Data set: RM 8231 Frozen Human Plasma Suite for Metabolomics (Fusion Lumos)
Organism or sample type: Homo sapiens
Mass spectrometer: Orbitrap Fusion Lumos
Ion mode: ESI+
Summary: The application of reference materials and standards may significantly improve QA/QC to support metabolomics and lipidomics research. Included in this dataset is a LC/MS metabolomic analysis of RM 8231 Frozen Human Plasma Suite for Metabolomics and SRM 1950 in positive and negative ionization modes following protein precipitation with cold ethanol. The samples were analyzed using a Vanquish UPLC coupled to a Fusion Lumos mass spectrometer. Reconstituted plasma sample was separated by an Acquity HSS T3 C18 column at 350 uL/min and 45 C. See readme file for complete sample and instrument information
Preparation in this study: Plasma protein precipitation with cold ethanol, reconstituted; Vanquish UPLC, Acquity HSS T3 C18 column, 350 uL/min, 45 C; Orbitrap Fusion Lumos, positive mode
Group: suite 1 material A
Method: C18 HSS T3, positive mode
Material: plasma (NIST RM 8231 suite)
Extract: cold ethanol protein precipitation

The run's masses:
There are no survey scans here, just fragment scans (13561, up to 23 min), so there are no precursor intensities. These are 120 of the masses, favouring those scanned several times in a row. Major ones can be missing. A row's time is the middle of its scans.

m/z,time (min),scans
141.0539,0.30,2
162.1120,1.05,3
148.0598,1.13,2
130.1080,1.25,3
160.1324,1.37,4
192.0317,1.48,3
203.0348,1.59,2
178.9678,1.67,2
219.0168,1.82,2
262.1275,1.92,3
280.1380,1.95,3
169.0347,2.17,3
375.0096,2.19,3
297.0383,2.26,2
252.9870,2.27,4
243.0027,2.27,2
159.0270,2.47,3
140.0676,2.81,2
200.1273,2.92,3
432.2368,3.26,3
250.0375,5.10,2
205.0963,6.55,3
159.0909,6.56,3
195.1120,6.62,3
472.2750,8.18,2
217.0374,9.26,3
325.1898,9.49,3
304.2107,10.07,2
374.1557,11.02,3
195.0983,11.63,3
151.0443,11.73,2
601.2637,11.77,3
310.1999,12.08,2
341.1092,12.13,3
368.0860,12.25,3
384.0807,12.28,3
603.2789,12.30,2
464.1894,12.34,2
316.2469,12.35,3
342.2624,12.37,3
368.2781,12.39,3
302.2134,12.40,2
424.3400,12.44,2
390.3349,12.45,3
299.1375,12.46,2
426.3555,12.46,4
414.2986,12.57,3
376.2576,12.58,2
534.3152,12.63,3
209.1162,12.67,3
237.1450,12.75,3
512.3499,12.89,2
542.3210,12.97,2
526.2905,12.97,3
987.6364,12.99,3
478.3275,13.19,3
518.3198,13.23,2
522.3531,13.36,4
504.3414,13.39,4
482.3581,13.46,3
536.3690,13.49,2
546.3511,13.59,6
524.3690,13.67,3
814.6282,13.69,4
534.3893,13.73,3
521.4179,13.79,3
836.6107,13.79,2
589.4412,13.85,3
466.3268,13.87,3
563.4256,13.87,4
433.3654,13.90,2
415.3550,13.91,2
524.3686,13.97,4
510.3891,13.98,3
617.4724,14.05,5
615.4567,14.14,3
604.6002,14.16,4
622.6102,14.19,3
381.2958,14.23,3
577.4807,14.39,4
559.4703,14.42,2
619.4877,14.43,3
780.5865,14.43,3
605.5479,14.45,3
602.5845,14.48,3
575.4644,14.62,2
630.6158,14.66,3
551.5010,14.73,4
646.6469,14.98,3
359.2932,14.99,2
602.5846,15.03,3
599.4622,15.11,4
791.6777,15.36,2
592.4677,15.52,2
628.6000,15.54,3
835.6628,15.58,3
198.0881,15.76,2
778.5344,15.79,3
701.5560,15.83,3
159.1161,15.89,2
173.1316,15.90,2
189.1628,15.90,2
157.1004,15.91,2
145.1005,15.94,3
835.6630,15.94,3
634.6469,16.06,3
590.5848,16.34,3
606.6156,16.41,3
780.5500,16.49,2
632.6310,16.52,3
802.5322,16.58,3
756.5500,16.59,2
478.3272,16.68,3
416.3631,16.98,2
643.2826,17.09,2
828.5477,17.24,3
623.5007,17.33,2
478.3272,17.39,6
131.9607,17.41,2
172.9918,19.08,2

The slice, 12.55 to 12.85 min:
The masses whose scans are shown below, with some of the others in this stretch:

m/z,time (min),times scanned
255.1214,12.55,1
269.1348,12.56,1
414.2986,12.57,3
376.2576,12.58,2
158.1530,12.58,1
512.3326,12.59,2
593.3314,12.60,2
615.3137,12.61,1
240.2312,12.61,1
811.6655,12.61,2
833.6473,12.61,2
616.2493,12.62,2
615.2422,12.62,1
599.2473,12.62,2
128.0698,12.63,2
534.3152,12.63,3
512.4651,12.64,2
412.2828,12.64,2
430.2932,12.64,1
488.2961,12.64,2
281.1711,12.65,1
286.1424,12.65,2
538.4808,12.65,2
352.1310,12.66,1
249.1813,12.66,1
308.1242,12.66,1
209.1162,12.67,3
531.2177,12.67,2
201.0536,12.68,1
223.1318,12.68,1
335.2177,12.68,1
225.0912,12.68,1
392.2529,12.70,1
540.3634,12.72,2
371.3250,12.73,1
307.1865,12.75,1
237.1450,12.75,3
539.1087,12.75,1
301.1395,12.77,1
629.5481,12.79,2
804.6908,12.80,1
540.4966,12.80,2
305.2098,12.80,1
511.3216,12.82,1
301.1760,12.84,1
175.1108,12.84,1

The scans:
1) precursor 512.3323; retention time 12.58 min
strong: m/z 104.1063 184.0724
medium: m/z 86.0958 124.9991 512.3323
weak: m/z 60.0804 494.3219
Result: Tentatively the lipid LPC 16:0;O (C24H50NO8P, [M+H]+).
Peaks:
m/z 60.0804 C3H10N+
m/z 86.0958 C5H12N+
m/z 104.1063 C5H14NO+
m/z 124.9991 C2H6O4P+
m/z 184.0724 C5H15NO4P+
m/z 494.3219 C24H49NO7P+
m/z 512.3323 precursor

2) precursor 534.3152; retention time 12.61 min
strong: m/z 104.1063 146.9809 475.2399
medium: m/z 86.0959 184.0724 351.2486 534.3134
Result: Appears at about the same time as scan 1, and the two masses fit one molecule, C24H50NO8P, as [M+H]+ there and [M+Na]+ here. Tentatively the lipid LPC 16:0;O (C24H50NO8P, [M+Na]+).
Peaks:
m/z 86.0959 C5H12N+
m/z 104.1063 C5H14NO+
m/z 146.9809 C2H5NaO4P+
m/z 351.2486 C19H36NaO4+
m/z 475.2399 C21H41NaO8P+
m/z 534.3134 precursor

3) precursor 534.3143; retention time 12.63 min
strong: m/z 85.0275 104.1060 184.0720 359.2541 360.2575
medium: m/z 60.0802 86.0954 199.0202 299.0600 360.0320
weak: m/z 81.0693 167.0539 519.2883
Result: Comes out with scan 1, and together they fit one molecule, C24H50NO8P, as [M+H]+ there and [M+Na]+ here. That would make the ion C24H50NNaO8P+.
Peaks:
m/z 60.0802 C3H10N+
m/z 85.0275 C4H5O2+
m/z 86.0954 C5H12N+
m/z 104.1060 C5H14NO+

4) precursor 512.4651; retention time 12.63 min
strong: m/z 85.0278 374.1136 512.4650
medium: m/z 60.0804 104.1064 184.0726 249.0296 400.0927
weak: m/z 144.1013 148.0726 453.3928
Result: [M+H]+ of CAR 24:0, C31H61NO4 (rule-based lipid annotation). The spectrum gives chain length, not branching or attachment site.
Peaks:
m/z 60.0804 C3H10N+
m/z 85.0278 C4H5O2+
m/z 104.1064 C5H14NO+
m/z 512.4650 precursor

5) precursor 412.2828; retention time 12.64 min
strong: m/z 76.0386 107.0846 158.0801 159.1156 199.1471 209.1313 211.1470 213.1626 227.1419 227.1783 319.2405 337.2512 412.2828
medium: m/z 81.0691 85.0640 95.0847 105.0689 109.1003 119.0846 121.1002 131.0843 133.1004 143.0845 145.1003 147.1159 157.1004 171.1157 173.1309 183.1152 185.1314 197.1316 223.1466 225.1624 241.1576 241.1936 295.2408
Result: Ion formula C26H38NO3+; adduct and structure open.
Peaks:
m/z 76.0386 C2H6NO2+
m/z 81.0691 C6H9+
m/z 85.0640 C5H9O+
m/z 95.0847 C7H11+
m/z 105.0689 C8H9+
m/z 107.0846 C8H11+
m/z 109.1003 C8H13+
m/z 119.0846 C9H11+
m/z 121.1002 C9H13+
m/z 131.0843 C10H11+
m/z 133.1004 C10H13+
m/z 143.0845 C11H11+
m/z 145.1003 C11H13+
m/z 147.1159 C11H15+
m/z 157.1004 C12H13+
m/z 158.0801 C7H12NO3+
m/z 159.1156 C12H15+
m/z 171.1157 C13H15+
m/z 173.1309 C13H17+
m/z 183.1152 C14H15+
m/z 185.1314 C14H17+
m/z 197.1316 C15H17+
m/z 199.1471 C15H19+
m/z 209.1313 C16H17+
m/z 211.1470 C16H19+
m/z 213.1626 C16H21+
m/z 223.1466 C17H19+
m/z 225.1624 C17H21+
m/z 227.1419 C16H19O+
m/z 227.1783 C17H23+
m/z 241.1576 C17H21O+
m/z 241.1936 C18H25+
m/z 295.2408 C22H31+
m/z 319.2405 C24H31+
m/z 337.2512 C24H33O+
m/z 412.2828 precursor

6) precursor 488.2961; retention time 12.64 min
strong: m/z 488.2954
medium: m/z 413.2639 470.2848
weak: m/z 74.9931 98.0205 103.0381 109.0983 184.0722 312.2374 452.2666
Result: Likely glycocholic acid, CC(CCC(=O)NCC(=O)O)C1CCC2C3C(O)CC4CC(O)CCC4(C)C3CC(O)C12C or a close isomer (C26H43NO6, [M+Na]+).
Peaks:
m/z 98.0205 C2H5NNaO2+
m/z 103.0381 C4H7O3+
m/z 413.2639 C24H38NaO4+
m/z 470.2848 C26H41NNaO5+
m/z 488.2954 precursor
Possible structures for C26H43NO6 [M+Na]+ (probability):
glycocholic acid, CC(CCC(=O)NCC(=O)O)C1CCC2C3C(O)CC4CC(O)CCC4(C)C3CC(O)C12C 37%
CC(CCC(=O)NCC(=O)O)C1CCC2C3CC(O)C4CC(O)CCC4(C)C3CC(O)C12C 11%
CC(CCC(=O)NCC(=O)O)C1CCC2C3(O)CCC4CC(O)CCC4(C)C3CC(O)C12C 5%
something else 47%

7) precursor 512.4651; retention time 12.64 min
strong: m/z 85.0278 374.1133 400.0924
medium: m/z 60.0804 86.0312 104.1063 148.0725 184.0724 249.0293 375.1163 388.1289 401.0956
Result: Ion formula C31H62NO4+; adduct and structure open. Some main peaks are unassigned, so the spectrum may be mixed.

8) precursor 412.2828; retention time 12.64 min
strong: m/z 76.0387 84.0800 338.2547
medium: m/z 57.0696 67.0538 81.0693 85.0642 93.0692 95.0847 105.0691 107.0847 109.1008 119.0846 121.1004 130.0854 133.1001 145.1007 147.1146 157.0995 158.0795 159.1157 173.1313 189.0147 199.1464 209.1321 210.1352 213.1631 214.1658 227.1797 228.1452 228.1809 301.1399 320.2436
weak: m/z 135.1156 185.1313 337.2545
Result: Best ion formula, uncertain: C26H38NO3+.
Peaks:
m/z 57.0696 C4H9+
m/z 67.0538 C5H7+
m/z 76.0387 C2H6NO2+
m/z 81.0693 C6H9+
m/z 84.0800 C5H10N+
m/z 85.0642 C5H9O+
m/z 93.0692 C7H9+
m/z 95.0847 C7H11+
m/z 105.0691 C8H9+
m/z 107.0847 C8H11+
m/z 109.1008 C8H13+
m/z 119.0846 C9H11+
m/z 121.1004 C9H13+
m/z 130.0854 C6H12NO2+
m/z 133.1001 C10H13+
m/z 135.1156 C10H15+
m/z 145.1007 C11H13+
m/z 157.0995 C12H13+
m/z 158.0795 C7H12NO3+
m/z 159.1157 C12H15+
m/z 173.1313 C13H17+
m/z 185.1313 C14H17+
m/z 199.1464 C15H19+
m/z 213.1631 C16H21+

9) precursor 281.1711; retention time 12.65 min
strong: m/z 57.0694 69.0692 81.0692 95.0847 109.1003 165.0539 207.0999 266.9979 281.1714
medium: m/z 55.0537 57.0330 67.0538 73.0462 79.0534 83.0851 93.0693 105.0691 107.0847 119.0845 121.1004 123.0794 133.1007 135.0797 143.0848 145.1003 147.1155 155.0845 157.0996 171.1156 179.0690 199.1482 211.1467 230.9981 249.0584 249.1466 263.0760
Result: Best ion formula, uncertain: C14H26NaO4+. The call may need more than this one scan.
Peaks:
m/z 55.0537 C4H7+
m/z 57.0330 C3H5O+
m/z 57.0694 C4H9+
m/z 67.0538 C5H7+
m/z 69.0692 C5H9+
m/z 79.0534 C6H7+
m/z 81.0692 C6H9+
m/z 83.0851 C6H11+
m/z 93.0693 C7H9+
m/z 95.0847 C7H11+
m/z 105.0691 C8H9+
m/z 107.0847 C8H11+
m/z 109.1003 C8H13+
m/z 119.0845 C9H11+
m/z 121.1004 C9H13+
m/z 123.0794 C8H11O+
m/z 133.1007 C10H13+
m/z 135.0797 C9H11O+
m/z 143.0848 C11H11+
m/z 145.1003 C11H13+
m/z 147.1155 C11H15+
m/z 157.0996 C12H13+
m/z 171.1156 C13H15+
m/z 281.1714 precursor

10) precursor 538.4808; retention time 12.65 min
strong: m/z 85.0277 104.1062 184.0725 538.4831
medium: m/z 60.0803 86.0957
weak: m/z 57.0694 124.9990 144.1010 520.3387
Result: Low-mass fragments fit 104.1062 C5H14NO+, 86.0957 C5H12N+, 85.0277 C4H5O2+, 60.0803 C3H10N+. Commonly read as 104.1062 (choline), 85.0277 (the acylcarnitine marker), though other structures fit. No formula scored well. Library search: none.

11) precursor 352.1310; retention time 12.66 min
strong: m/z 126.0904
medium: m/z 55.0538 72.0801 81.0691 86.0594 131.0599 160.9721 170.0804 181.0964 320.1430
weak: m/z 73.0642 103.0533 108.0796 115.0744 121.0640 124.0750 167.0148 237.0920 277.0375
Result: [M+H]+ of C16H21N3O4S; best candidate, uncertain: CCC1=C(C)CN(C(=O)NCCc2ccc(S(N)(=O)=O)cc2)C1=O.
Peaks:
m/z 55.0538 C4H7+
m/z 72.0801 C4H10N+
m/z 81.0691 C6H9+
m/z 86.0594 C4H8NO+
m/z 115.0744 C6H11O2+
m/z 121.0640 C8H9O+
m/z 124.0750 C7H10NO+
m/z 126.0904 C7H12NO+
m/z 131.0599 C8H7N2+
m/z 167.0148 C8H7O2S+
m/z 170.0804 C8H12NO3+
m/z 181.0964 C9H13N2O2+
Possible structures for C16H21N3O4S [M+H]+ (probability):
CCC1=C(C)CN(C(=O)NCCc2ccc(S(N)(=O)=O)cc2)C1=O 59%
something else 41%

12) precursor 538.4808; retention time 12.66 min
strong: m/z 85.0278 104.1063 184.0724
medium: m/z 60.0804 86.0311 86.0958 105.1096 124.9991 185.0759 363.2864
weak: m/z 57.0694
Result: Low-mass fragments fit 104.1063 C5H14NO+, 86.0958 C5H12N+, 85.0278 C4H5O2+, 60.0804 C3H10N+. Commonly read as 104.1063 (choline), 85.0278 (the acylcarnitine marker), though other structures fit. No formula scored well. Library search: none.

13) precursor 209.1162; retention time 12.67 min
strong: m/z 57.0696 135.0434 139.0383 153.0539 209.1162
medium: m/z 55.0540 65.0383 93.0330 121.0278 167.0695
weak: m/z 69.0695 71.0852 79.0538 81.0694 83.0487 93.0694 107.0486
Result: Ion formula C12H17O3+; adduct and structure open.
Peaks:
m/z 55.0540 C4H7+
m/z 57.0696 C4H9+
m/z 65.0383 C5H5+
m/z 69.0695 C5H9+
m/z 71.0852 C5H11+
m/z 79.0538 C6H7+
m/z 93.0330 C6H5O+
m/z 107.0486 C7H7O+
m/z 121.0278 C7H5O2+
m/z 135.0434 C8H7O2+
m/z 139.0383 C7H7O3+
m/z 153.0539 C8H9O3+
m/z 167.0695 C9H11O3+
m/z 209.1162 precursor

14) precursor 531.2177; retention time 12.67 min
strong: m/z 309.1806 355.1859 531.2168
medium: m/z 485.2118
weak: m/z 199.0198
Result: Likely formula C26H36O10 ([M+Na]+, ion C26H36NaO10+).
Peaks:
m/z 309.1806 C19H26NaO2+
m/z 355.1859 C20H28NaO4+
m/z 485.2118 C25H34NaO8+
m/z 531.2168 precursor

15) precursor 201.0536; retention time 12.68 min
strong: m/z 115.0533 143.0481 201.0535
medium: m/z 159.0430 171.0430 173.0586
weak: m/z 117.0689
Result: Ion formula C12H9O3+; adduct and structure open.
Peaks:
m/z 115.0533 C9H7+
m/z 143.0481 C10H7O+
m/z 159.0430 C10H7O2+
m/z 171.0430 C11H7O2+
m/z 173.0586 C11H9O2+
m/z 201.0535 precursor

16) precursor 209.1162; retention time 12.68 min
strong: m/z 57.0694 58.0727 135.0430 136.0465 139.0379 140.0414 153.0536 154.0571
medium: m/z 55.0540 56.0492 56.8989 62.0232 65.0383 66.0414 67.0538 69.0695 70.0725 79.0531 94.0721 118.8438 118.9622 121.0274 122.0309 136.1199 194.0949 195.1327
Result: Best ion formula, uncertain: C12H17O3+. Some main peaks are unassigned, so the spectrum may be mixed.

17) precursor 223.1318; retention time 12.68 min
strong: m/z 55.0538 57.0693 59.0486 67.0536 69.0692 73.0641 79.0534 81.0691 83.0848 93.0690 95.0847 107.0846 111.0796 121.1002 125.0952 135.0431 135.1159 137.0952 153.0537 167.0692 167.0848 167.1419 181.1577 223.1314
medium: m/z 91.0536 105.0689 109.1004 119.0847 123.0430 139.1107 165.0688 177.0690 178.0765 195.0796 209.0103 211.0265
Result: Ion formula C13H19O3+; adduct and structure open.
Peaks:
m/z 55.0538 C4H7+
m/z 57.0693 C4H9+
m/z 59.0486 C3H7O+
m/z 67.0536 C5H7+
m/z 69.0692 C5H9+
m/z 73.0641 C4H9O+
m/z 79.0534 C6H7+
m/z 81.0691 C6H9+
m/z 83.0848 C6H11+
m/z 91.0536 C7H7+
m/z 93.0690 C7H9+
m/z 95.0847 C7H11+
m/z 105.0689 C8H9+
m/z 107.0846 C8H11+
m/z 109.1004 C8H13+
m/z 111.0796 C7H11O+
m/z 119.0847 C9H11+
m/z 121.1002 C9H13+
m/z 123.0430 C7H7O2+
m/z 125.0952 C8H13O+
m/z 135.0431 C8H7O2+
m/z 135.1159 C10H15+
m/z 137.0952 C9H13O+
m/z 139.1107 C9H15O+
m/z 153.0537 C8H9O3+
m/z 167.0692 C9H11O3+
m/z 167.1419 C11H19O+
m/z 223.1314 precursor

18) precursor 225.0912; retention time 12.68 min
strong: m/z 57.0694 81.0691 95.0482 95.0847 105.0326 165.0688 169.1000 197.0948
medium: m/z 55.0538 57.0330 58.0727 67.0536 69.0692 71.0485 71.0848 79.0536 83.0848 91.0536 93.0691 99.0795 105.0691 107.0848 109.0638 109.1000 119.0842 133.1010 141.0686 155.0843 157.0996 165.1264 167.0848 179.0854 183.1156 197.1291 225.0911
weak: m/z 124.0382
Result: Mass differences fit CO to 197.0948, C2H4O2 to 165.0688. Low-mass fragments fit 169.1000 C13H13+, 167.0848 C13H11+, 155.0843 C12H11+, 141.0686 C11H9+, 119.0842 C9H11+, 105.0691 C8H9+, 99.0795 C6H11O+, 93.0691 C7H9+, 91.0536 C7H7+, 83.0848 C6H11+, 79.0536 C6H7+, 71.0848 C5H11+, 71.0485 C4H7O+, 69.0692 C5H9+, 67.0536 C5H7+, 57.0694 C4H9+, 57.0330 C3H5O+, 55.0538 C4H7+. No formula scored well. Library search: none.

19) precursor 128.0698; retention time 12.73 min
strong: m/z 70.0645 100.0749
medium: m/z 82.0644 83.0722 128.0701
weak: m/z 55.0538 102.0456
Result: Mass differences fit CO to 100.0749. Tentative formulas, best first: C6H10NO2+ 0.84. If right, neutral C6H9NO2, [M+H]+. Assuming C6H10NO2+: assigned product ions: 100.0749 C5H10NO+, 82.0644 C5H8N+, 70.0645 C4H8N+. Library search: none.

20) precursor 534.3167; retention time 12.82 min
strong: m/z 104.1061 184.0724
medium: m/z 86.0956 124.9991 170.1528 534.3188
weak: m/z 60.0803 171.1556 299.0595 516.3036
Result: This mass peaks at the same time as that of scan 1, and the two masses fit one molecule, C24H50NO8P, as [M+H]+ there and [M+Na]+ here. Without that clue: Probably PC 18:2, C26H48NO8P, as [M+H]+.
Peaks:
m/z 86.0956 C5H12N+
m/z 104.1061 C5H14NO+
m/z 124.9991 C2H6O4P+
m/z 170.1528 C10H20NO+
m/z 184.0724 C5H15NO4P+
m/z 516.3036 C26H47NO7P+
m/z 534.3188 precursor

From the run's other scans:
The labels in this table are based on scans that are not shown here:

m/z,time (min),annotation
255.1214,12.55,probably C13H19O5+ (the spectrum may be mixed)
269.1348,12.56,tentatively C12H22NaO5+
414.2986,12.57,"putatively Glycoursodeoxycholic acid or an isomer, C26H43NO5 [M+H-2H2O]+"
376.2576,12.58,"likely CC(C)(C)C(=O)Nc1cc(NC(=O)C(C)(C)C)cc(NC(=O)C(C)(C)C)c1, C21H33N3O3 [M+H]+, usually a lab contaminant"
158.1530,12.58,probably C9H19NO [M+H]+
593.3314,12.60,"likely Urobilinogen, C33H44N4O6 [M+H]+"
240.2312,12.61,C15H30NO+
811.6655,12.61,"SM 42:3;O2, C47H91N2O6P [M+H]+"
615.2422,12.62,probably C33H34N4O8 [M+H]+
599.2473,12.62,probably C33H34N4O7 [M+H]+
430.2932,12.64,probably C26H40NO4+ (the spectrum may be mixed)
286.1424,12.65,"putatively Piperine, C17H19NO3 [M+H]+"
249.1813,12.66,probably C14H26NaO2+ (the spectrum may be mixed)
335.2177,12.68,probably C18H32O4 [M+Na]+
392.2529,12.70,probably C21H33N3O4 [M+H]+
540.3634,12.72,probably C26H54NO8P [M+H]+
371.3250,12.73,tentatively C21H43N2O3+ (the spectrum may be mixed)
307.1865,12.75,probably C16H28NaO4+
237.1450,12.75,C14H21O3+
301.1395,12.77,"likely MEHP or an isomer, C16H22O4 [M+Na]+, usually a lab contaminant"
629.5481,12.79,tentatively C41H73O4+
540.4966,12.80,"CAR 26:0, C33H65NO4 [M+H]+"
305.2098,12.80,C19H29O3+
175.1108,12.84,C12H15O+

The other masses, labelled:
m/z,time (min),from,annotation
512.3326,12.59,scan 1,"tentatively LPC 16:0;O, C24H50NO8P [M+H]+"
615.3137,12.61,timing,probably [M+Na]+ of the molecule that gives 593.3314 (likely Urobilinogen)
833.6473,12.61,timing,probably [M+Na]+ of the molecule that gives 811.6655 (SM 42:3;O2)
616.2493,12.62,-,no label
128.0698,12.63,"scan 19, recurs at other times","no label (perhaps background, or a peak's tail)"
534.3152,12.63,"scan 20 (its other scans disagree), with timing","likely PC 18:2, C26H48NO8P [M+H]+, though it may just be [M+Na]+ of the molecule that gives 512.3326 (tentatively LPC 16:0;O)"
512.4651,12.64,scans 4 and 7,"CAR 24:0, C31H61NO4 [M+H]+"
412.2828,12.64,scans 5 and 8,C26H38NO3+
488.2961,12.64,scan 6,"likely glycocholic acid or an isomer, C26H43NO6 [M+Na]+"
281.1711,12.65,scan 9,tentatively C14H26NaO4+
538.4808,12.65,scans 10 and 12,no label
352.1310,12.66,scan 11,"tentatively CCC1=C(C)CN(C(=O)NCCc2ccc(S(N)(=O)=O)cc2)C1=O, C16H21N3O4S [M+H]+"
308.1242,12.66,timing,probably [M+Na]+ of the molecule that gives 286.1424 (putatively Piperine)
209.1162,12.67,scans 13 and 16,C12H17O3+
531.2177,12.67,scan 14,probably C26H36O10 [M+Na]+
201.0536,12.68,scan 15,C12H9O3+
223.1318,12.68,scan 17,C13H19O3+
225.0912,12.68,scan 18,no label
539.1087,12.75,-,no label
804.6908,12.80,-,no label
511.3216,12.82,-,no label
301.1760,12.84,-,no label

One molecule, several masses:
- At 12.60 min, 2 masses probably come from one molecule, likely Urobilinogen (C33H44N4O6): 593.3314 [M+H]+ and 615.3137 [M+Na]+.
- At 12.61 min, 2 masses probably come from one molecule, SM 42:3;O2 (C47H91N2O6P): 811.6655 [M+H]+ and 833.6473 [M+Na]+.
- At 12.65 min, 2 masses probably come from one molecule, putatively Piperine (C17H19NO3): 286.1424 [M+H]+ and 308.1242 [M+Na]+.